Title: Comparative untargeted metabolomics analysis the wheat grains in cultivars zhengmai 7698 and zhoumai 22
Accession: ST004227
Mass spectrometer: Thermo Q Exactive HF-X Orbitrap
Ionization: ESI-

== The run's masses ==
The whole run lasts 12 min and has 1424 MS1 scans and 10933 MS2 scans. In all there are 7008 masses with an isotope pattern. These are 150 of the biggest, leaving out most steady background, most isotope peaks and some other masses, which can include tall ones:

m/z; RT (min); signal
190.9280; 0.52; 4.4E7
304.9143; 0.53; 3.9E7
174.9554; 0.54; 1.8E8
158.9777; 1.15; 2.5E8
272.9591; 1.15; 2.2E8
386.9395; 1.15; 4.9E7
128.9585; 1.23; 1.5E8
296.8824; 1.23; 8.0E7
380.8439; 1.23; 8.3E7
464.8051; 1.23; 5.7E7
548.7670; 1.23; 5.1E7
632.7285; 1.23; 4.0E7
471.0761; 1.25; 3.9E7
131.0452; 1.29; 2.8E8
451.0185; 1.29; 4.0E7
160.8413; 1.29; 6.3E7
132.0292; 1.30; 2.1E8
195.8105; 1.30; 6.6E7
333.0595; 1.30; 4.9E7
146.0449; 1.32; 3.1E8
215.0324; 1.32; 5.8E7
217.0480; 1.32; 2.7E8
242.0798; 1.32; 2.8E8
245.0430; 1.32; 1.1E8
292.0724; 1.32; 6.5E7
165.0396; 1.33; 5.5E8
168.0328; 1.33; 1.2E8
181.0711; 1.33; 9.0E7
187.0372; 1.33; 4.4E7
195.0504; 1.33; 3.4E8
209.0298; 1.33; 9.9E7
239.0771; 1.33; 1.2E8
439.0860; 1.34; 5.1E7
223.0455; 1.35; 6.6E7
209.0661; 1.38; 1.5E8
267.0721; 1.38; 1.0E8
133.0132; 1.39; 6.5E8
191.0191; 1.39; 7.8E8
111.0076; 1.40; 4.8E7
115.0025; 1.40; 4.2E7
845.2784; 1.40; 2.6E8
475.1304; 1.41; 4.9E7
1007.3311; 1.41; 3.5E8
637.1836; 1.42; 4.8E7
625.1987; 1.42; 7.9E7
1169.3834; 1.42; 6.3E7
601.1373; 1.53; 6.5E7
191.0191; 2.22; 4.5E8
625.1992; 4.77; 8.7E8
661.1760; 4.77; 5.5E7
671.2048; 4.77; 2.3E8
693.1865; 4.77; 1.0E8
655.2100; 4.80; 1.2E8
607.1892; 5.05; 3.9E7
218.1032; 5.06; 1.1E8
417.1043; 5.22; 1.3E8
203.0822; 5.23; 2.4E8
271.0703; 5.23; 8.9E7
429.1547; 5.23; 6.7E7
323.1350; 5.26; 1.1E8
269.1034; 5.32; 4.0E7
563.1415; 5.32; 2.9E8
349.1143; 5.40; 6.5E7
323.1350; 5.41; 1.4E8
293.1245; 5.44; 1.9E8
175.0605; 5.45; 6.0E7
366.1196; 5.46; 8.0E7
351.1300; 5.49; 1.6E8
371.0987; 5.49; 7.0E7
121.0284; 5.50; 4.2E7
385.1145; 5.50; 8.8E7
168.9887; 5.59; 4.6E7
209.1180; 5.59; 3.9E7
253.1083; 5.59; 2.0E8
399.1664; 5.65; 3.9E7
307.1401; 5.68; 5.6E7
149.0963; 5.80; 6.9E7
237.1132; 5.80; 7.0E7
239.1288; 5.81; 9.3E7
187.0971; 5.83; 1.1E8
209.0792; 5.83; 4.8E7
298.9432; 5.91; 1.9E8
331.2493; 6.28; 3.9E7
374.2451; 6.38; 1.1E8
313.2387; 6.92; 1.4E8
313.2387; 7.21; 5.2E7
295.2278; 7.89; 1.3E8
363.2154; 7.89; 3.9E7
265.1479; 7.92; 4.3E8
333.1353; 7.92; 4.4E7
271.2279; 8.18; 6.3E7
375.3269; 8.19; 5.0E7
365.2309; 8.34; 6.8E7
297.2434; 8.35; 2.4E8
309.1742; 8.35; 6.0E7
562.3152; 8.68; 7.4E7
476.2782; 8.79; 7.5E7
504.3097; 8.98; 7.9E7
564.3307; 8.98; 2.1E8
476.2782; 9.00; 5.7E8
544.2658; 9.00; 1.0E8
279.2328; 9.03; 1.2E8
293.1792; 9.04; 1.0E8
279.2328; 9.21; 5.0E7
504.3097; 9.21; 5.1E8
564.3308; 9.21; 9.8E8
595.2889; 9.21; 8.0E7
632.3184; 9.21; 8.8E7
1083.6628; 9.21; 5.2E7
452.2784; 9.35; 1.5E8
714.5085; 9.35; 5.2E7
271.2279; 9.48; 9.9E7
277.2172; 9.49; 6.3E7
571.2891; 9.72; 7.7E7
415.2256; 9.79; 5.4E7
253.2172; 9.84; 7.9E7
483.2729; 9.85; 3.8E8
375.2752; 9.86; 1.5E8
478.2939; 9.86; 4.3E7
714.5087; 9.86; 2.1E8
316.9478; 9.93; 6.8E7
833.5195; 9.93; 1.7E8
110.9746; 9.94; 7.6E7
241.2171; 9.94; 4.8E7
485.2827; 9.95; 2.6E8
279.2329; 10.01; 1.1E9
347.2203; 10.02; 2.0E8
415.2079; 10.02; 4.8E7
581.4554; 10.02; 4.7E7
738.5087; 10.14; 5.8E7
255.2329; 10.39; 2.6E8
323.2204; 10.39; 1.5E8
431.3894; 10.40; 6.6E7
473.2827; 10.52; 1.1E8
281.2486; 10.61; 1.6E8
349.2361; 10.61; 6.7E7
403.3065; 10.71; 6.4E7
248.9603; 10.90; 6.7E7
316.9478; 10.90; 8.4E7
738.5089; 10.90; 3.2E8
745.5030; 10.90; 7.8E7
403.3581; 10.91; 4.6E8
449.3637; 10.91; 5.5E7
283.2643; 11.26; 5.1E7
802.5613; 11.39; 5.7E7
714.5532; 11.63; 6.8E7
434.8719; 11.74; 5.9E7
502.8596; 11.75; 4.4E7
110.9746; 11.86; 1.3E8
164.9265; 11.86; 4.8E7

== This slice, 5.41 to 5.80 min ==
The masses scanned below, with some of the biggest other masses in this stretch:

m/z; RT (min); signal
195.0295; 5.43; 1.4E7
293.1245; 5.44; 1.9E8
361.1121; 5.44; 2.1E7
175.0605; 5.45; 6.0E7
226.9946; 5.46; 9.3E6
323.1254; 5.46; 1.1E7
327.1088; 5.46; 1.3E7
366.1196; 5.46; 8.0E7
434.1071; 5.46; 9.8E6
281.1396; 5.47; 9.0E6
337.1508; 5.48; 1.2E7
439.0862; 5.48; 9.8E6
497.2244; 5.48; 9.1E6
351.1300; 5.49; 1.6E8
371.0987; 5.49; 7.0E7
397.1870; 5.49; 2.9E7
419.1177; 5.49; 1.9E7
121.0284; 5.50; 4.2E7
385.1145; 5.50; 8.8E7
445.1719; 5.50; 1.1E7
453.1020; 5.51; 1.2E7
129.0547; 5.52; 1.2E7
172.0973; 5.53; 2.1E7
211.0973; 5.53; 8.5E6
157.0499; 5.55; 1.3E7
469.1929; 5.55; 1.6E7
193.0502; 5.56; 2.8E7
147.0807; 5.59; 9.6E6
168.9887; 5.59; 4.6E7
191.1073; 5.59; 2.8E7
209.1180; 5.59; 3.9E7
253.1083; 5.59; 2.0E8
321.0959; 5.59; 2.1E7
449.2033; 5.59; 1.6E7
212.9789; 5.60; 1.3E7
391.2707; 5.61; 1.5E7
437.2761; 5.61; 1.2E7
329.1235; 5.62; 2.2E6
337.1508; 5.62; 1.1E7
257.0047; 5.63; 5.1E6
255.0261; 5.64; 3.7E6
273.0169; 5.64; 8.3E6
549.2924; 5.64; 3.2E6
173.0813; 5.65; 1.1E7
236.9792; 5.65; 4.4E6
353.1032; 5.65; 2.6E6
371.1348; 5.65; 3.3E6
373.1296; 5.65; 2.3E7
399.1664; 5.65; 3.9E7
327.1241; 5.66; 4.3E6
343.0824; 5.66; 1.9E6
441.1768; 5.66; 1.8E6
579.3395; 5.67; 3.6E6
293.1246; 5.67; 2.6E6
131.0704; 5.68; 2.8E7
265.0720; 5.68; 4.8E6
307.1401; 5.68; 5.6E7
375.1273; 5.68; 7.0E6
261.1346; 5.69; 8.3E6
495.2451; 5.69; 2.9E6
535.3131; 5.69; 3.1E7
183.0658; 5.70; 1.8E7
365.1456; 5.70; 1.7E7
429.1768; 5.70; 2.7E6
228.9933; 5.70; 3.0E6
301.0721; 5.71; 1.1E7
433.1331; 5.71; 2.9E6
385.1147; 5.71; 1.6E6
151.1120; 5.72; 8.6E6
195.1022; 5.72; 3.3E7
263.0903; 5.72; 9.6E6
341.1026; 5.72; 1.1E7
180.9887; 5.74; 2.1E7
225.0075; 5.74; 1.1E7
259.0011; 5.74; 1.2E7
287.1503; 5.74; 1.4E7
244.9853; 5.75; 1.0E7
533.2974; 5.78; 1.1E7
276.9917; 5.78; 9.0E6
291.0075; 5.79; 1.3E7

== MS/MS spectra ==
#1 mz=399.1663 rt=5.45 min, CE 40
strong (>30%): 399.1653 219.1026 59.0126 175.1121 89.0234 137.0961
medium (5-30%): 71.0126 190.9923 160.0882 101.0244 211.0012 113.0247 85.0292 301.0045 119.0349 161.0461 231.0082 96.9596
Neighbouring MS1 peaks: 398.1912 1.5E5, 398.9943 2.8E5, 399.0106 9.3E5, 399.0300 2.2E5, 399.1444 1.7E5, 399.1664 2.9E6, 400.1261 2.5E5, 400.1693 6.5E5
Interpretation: Composition C19H27O9-; not identified further. Another ion of the same compound would help confirm this. Confidence 0.96.
Peak assignments:
- 59.0126 = C2H3O2-
- 71.0126 = C3H3O2-
- 85.0292 = C4H5O2-
- 89.0234 = C3H5O3-
- 101.0244 = C4H5O3-
- 119.0349 = C4H7O4-
- 137.0961 = C9H13O-
- 160.0882 = C11H12O-•
- 175.1121 = C12H15O-
- 399.1653 = precursor

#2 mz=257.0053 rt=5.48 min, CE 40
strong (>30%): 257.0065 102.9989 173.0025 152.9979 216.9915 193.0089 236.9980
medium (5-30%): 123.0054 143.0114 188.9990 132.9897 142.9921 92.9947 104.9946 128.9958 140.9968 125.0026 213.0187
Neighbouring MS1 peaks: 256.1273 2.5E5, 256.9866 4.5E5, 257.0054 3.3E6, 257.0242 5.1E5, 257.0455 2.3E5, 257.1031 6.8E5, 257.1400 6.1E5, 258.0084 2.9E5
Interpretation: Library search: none. No confident formula. Losses from the precursor: HF to 236.9980.

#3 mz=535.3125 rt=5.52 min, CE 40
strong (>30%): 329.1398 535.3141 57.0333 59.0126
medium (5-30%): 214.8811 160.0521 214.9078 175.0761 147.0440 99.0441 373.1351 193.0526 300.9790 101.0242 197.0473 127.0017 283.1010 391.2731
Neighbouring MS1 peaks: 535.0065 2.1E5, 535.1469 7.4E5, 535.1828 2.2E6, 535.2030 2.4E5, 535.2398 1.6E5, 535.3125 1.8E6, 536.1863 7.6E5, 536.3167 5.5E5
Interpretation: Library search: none. No confident formula. The spectrum may be mixed.

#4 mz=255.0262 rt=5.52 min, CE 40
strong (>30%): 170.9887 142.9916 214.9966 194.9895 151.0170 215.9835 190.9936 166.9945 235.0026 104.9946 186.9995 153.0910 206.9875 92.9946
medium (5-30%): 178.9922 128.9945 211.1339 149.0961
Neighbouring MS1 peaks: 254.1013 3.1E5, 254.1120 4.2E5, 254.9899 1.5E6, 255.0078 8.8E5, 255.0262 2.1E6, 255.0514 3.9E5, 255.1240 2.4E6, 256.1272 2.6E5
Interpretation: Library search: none. No confident formula. The spectrum may be mixed.

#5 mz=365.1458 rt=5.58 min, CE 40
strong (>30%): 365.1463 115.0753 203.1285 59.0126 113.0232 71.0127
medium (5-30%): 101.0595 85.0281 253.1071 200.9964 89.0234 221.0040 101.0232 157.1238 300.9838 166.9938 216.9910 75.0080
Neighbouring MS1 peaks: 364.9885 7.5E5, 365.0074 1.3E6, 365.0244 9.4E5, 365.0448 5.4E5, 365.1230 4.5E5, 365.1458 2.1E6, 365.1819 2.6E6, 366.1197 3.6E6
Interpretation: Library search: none. No confident formula. The spectrum may be mixed.

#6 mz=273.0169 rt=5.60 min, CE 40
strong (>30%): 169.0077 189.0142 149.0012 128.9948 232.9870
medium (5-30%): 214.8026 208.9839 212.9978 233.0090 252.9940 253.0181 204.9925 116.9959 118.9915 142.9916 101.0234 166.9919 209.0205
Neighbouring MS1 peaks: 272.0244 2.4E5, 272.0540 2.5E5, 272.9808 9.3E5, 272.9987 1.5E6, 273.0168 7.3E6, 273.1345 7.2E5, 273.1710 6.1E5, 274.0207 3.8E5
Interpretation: Ion formula probably C11H10ClO6-. Another ion of the same compound would help confirm this.

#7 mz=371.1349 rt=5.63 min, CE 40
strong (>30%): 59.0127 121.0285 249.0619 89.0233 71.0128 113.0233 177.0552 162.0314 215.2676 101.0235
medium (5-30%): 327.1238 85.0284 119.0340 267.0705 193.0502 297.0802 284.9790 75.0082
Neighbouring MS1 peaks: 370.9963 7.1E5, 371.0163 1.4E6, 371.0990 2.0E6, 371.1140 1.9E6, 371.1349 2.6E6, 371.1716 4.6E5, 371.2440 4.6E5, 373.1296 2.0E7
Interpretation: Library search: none. No confident formula. The spectrum may be mixed.

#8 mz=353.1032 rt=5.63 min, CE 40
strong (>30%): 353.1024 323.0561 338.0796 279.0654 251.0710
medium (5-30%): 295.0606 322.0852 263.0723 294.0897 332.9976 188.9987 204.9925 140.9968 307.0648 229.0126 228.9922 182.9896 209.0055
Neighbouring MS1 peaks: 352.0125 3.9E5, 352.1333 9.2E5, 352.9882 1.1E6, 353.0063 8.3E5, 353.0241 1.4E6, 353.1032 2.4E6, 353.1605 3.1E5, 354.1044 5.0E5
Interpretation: Composition C20H17O6-; not identified further. The spectrum may be mixed.

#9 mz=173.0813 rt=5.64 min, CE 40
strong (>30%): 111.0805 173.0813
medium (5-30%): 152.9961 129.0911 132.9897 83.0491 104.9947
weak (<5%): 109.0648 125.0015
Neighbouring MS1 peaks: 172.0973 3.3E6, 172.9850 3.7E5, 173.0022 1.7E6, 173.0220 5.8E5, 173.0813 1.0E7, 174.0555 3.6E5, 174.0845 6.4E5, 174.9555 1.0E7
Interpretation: Likely formula C8H14O4 ([M-H]-, ion C8H13O4-). Confidence 0.98.
Chance of each structure for C8H14O4 [M-H]-:
- Suberic acid, O=C(O)CCCCCCC(=O)O (0.43)
- something else (0.57)
Peak assignments:
- 83.0491 = C5H7O- (C3H6O3 lost)
- 111.0805 = C7H11O- (CH2O3 lost)
- 129.0911 = C7H13O2- (CO2 lost)
- 173.0813 = precursor

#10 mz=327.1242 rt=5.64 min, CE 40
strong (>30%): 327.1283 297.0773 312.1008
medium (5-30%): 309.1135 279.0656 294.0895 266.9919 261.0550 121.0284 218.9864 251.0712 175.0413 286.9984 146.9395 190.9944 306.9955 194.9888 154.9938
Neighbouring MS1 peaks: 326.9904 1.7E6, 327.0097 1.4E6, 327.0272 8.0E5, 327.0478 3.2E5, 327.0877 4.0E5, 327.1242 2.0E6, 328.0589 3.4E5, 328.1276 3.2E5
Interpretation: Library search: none. Formula candidates: C13H25Cl2N2O3-, score 0.12. The spectrum may be mixed.

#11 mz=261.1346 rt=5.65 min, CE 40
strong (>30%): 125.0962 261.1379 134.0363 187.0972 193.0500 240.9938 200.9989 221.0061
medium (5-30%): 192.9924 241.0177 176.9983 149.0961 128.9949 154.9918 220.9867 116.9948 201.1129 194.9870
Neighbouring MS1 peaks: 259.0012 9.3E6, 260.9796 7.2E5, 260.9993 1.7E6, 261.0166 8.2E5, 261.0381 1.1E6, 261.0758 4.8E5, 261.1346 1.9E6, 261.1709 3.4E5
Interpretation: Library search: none. No confident formula. The spectrum may be mixed.

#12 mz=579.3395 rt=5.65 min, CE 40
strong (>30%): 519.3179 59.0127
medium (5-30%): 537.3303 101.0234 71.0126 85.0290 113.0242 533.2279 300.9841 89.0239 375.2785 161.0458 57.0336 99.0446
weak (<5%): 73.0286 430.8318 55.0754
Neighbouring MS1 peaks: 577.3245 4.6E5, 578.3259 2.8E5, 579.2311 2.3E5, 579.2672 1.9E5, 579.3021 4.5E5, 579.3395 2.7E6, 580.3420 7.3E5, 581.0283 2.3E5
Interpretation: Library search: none. Formula candidates: C29H47N4O8-, score 0.16.

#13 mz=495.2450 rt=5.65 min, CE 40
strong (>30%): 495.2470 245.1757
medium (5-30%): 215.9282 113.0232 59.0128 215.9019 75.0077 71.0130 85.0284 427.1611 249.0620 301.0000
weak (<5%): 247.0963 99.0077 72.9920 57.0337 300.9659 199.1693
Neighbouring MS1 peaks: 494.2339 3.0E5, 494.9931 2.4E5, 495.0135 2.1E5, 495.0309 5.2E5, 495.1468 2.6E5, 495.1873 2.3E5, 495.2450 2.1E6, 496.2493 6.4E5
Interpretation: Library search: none. No confident formula.

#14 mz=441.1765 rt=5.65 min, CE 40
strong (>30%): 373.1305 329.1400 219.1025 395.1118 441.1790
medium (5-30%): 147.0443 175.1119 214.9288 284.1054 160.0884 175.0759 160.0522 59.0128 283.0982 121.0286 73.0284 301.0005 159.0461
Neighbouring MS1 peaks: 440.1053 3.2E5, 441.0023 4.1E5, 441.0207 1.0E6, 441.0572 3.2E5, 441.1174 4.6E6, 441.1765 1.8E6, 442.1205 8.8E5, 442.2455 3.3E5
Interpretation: Ion formula probably C21H29O10-. A better scan would help confirm this. The spectrum may be mixed.

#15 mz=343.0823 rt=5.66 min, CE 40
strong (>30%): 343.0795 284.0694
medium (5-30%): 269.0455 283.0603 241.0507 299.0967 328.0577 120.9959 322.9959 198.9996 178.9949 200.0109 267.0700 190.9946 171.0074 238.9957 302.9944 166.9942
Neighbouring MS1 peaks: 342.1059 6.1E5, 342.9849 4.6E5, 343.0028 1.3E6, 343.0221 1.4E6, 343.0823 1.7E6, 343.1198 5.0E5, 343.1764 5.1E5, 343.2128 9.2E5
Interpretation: Ion formula probably C18H15O7-. The spectrum may be mixed.

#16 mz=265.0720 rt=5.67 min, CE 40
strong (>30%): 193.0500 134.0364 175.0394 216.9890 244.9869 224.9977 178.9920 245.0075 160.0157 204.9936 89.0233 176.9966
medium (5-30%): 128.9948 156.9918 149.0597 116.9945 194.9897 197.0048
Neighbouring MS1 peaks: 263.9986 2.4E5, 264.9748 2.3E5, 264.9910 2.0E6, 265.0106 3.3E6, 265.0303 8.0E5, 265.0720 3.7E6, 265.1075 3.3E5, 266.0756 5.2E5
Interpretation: Likely formula C13H14O6 ([M-H]-, ion C13H13O6-). The spectrum may be mixed.

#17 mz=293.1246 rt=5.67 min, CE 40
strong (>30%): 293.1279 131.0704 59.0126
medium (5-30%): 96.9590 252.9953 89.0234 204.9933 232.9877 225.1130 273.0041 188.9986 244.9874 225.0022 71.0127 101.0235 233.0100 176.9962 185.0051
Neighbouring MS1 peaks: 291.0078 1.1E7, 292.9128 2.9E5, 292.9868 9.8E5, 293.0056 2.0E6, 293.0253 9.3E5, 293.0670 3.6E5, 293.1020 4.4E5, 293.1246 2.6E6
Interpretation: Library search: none. No confident formula. Losses from the precursor: C6H10O5 to 131.0704. The spectrum may be mixed.

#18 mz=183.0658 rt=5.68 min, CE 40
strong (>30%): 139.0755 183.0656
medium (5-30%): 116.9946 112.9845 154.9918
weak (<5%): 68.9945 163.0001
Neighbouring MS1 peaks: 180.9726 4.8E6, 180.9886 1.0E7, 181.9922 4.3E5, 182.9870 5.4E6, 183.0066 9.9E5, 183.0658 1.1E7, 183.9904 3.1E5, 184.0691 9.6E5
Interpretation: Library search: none. Formula candidates: C9H11O4-, score 0.74. If right, neutral C9H12O4, [M-H]-. Losses from the precursor: CO2 to 139.0755.

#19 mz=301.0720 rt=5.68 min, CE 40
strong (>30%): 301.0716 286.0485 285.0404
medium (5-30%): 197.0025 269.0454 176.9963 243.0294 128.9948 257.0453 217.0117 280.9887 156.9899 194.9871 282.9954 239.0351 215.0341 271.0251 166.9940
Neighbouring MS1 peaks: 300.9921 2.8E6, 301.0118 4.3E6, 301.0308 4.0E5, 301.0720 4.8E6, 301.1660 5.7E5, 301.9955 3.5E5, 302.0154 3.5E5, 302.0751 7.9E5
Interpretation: Likely formula C16H14O6 ([M-H]-, ion C16H13O6-). The spectrum may be mixed.

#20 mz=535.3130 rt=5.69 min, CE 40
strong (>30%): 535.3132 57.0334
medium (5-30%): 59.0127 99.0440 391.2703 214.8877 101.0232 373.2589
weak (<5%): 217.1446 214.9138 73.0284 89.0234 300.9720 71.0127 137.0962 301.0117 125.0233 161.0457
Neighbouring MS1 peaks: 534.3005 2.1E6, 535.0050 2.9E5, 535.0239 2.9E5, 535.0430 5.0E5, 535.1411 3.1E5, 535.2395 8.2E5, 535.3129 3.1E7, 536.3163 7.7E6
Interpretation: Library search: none. Formula candidates: C27H43N4O7-, score 0.11. Losses from the precursor: C6H10O5 to 373.2589.

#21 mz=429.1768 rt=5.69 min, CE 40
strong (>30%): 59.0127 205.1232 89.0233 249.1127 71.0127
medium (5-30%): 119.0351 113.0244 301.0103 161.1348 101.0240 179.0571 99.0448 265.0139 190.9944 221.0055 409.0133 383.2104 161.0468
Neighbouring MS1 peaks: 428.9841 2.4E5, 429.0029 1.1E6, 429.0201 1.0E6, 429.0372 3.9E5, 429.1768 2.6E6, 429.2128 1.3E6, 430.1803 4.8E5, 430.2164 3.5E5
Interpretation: Ion formula probably C20H29O10-. A better scan would help confirm this. Confidence 0.80. The spectrum may be mixed.
Peak assignments:
- 59.0127 = C2H3O2-
- 71.0127 = C3H3O2-
- 89.0233 = C3H5O3-
- 99.0448 = C5H7O2-
- 101.0240 = C4H5O3-
- 113.0244 = C5H5O3-
- 119.0351 = C4H7O4-
- 249.1127 = C14H17O4-

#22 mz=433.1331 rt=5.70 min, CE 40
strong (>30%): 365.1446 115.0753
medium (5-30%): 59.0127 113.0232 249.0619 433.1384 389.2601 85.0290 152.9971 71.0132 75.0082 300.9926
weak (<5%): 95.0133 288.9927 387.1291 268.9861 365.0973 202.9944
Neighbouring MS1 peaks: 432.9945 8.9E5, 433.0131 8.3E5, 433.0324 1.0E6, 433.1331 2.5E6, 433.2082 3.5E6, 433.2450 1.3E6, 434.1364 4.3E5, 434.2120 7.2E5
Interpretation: Ion formula probably C16H26NaO12-. Another ion of the same compound would help confirm this. Confidence 0.77. The spectrum may be mixed.
Peak assignments:
- 59.0127 = C2H3O2-
- 71.0132 = C3H3O2-
- 75.0082 = C2H3O3-
- 85.0290 = C4H5O2-
- 95.0133 = C5H3O2-
- 113.0232 = C5H5O3-
- 115.0753 = C6H11O2-
- 365.1446 = C15H25O10- (CHNaO2 lost)

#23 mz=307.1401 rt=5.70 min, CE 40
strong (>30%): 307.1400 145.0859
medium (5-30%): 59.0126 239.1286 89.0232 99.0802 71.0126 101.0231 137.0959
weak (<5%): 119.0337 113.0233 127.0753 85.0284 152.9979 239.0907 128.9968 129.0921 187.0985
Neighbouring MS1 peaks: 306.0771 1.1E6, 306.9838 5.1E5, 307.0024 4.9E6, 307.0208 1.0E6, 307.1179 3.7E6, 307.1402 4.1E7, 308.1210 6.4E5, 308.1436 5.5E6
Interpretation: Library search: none. Formula candidates: C14H19N4O4-, score 0.11. Losses from the precursor: C6H10O5 to 145.0859.

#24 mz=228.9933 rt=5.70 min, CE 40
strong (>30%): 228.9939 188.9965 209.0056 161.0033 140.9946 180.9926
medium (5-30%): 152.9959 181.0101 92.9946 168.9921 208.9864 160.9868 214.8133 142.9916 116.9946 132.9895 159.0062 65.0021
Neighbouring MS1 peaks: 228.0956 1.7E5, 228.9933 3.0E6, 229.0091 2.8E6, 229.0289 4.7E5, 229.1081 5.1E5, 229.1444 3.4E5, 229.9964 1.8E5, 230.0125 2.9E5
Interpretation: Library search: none. No confident formula. The spectrum may be mixed.

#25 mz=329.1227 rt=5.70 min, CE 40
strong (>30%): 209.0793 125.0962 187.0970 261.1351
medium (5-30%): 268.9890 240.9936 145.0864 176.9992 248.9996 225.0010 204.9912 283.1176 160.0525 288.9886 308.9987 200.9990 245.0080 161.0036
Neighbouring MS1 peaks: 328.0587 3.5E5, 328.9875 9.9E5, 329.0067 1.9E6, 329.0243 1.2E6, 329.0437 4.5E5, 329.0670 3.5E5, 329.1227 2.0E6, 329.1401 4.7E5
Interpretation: Ion formula probably C13H22NaO8-. Another ion of the same compound would help confirm this. The spectrum may be mixed.

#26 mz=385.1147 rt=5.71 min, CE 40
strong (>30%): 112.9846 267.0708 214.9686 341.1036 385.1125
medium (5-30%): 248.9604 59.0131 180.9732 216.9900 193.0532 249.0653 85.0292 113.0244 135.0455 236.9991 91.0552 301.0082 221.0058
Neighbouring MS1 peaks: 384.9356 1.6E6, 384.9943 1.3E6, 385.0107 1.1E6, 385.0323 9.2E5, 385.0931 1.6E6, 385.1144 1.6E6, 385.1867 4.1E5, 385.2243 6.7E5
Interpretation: Ion formula probably C17H21O10-. A better scan would help confirm this. Much of the strong signal is not assigned to this ion. The spectrum may be mixed.

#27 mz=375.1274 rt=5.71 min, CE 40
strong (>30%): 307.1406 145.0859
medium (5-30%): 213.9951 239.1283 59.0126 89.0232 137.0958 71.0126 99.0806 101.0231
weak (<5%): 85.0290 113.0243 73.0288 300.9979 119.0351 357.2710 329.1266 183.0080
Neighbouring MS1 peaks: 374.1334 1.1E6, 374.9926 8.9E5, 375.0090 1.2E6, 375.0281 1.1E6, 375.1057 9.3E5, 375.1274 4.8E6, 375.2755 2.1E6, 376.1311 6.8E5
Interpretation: Ion formula probably C14H24NaO10-. Another ion of the same compound would help confirm this. The spectrum may be mixed.

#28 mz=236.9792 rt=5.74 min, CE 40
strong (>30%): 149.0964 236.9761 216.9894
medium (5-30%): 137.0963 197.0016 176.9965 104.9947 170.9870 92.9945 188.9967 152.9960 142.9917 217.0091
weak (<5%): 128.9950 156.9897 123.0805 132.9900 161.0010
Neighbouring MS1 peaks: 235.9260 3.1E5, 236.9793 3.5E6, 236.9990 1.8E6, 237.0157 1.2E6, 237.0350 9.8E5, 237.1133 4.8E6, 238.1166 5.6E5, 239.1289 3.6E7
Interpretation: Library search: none. No confident formula. The spectrum may be mixed.

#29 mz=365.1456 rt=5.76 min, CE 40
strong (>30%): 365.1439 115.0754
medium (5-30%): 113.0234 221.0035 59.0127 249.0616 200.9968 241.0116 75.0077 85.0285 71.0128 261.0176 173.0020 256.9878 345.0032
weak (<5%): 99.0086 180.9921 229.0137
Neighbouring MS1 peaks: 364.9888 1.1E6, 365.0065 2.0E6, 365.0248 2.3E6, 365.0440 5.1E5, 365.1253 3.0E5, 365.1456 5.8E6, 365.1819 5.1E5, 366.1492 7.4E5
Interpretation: Composition C15H25O10-; not identified further. Confidence 0.91.
Peak assignments:
- 59.0127 = C2H3O2-
- 71.0128 = C3H3O2-
- 75.0077 = C2H3O3-
- 85.0285 = C4H5O2-
- 99.0086 = C4H3O3-
- 113.0234 = C5H5O3-
- 115.0754 = C6H11O2-
- 365.1439 = precursor

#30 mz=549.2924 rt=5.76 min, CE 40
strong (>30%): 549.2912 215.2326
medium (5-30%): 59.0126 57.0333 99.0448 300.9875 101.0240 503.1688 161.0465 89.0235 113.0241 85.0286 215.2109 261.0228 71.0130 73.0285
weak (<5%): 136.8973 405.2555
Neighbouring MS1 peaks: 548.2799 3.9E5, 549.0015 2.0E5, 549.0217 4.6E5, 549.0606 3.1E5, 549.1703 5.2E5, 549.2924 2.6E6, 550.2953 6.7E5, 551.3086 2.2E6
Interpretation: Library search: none. No confident formula.

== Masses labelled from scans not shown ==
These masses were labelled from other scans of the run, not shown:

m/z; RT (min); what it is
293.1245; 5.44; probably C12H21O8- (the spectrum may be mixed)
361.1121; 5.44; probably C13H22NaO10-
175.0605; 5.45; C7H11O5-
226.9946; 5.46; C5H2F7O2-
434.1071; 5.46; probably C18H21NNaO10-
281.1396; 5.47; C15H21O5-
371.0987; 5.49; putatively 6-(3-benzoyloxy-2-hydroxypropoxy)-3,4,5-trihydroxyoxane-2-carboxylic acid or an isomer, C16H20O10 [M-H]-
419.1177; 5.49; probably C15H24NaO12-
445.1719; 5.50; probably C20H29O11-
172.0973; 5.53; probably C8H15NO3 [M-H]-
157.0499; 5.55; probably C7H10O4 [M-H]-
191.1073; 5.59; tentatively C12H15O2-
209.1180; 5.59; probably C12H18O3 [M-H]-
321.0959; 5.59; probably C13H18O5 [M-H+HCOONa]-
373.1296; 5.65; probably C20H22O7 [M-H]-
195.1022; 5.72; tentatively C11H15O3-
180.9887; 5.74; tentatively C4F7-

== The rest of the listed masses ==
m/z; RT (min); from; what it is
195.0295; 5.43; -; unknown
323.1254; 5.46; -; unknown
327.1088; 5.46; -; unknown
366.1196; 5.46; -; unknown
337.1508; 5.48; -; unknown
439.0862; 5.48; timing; probably [M-H+HCOONa]- of the molecule that gives 371.0987 (C16H20O10)
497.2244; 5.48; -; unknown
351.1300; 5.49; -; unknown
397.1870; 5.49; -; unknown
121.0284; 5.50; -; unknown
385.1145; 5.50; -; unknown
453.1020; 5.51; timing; probably [M-H+CH3COONa]- of the molecule that gives 371.0987 (C16H20O10)
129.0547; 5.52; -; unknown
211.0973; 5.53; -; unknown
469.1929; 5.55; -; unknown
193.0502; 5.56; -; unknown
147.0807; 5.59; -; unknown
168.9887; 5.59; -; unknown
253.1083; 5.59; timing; probably [M-H]- of the molecule that gives 321.0959 (C13H18O5)
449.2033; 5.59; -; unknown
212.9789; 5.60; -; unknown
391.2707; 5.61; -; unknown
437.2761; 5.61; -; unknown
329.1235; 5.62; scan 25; tentatively C13H22NaO8- (the spectrum may be mixed)
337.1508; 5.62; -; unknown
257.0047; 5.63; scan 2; unknown
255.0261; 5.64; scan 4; unknown
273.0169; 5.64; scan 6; tentatively C11H10ClO6-
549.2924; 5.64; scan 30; unknown
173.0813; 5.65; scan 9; probably C8H14O4 [M-H]-
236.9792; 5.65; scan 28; unknown
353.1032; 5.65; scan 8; probably C20H17O6- (the spectrum may be mixed)
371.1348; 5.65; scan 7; unknown
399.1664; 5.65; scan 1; probably C19H27O9-
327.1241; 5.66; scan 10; unknown
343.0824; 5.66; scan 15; tentatively C18H15O7- (the spectrum may be mixed)
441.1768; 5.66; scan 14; tentatively C21H29O10- (the spectrum may be mixed)
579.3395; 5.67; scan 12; unknown
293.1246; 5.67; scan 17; unknown
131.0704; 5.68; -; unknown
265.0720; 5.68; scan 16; probably C13H14O6 [M-H]- (the spectrum may be mixed)
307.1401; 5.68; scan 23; unknown
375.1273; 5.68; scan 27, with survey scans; probably an isotope peak of 373.1296, and not the ion that its scan alone suggests
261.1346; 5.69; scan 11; unknown
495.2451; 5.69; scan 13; unknown
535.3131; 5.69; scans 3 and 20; unknown
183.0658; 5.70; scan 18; unknown
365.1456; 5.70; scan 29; C15H25O10-
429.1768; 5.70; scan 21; tentatively C20H29O10- (the spectrum may be mixed)
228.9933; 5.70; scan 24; unknown
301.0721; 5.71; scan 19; probably C16H14O6 [M-H]- (the spectrum may be mixed)
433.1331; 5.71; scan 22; tentatively C16H26NaO12- (the spectrum may be mixed)
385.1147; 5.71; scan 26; tentatively C17H21O10- (the spectrum may be mixed)
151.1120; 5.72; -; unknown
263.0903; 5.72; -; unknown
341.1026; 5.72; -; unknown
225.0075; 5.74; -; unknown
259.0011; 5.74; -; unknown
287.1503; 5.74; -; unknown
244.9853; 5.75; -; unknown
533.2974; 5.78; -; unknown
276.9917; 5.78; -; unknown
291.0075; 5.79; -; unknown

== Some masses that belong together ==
- At 5.49 min, 3 masses probably come from one molecule, putatively 6-(3-benzoyloxy-2-hydroxypropoxy)-3,4,5-trihydroxyoxane-2-carboxylic acid or an isomer (C16H20O10): 371.0987 [M-H]-, 439.0862 [M-H+HCOONa]- and 453.1020 [M-H+CH3COONa]-.
- At 5.59 min, 2 masses probably come from one molecule, C13H18O5: 321.0959 [M-H+HCOONa]- and 253.1083 [M-H]-.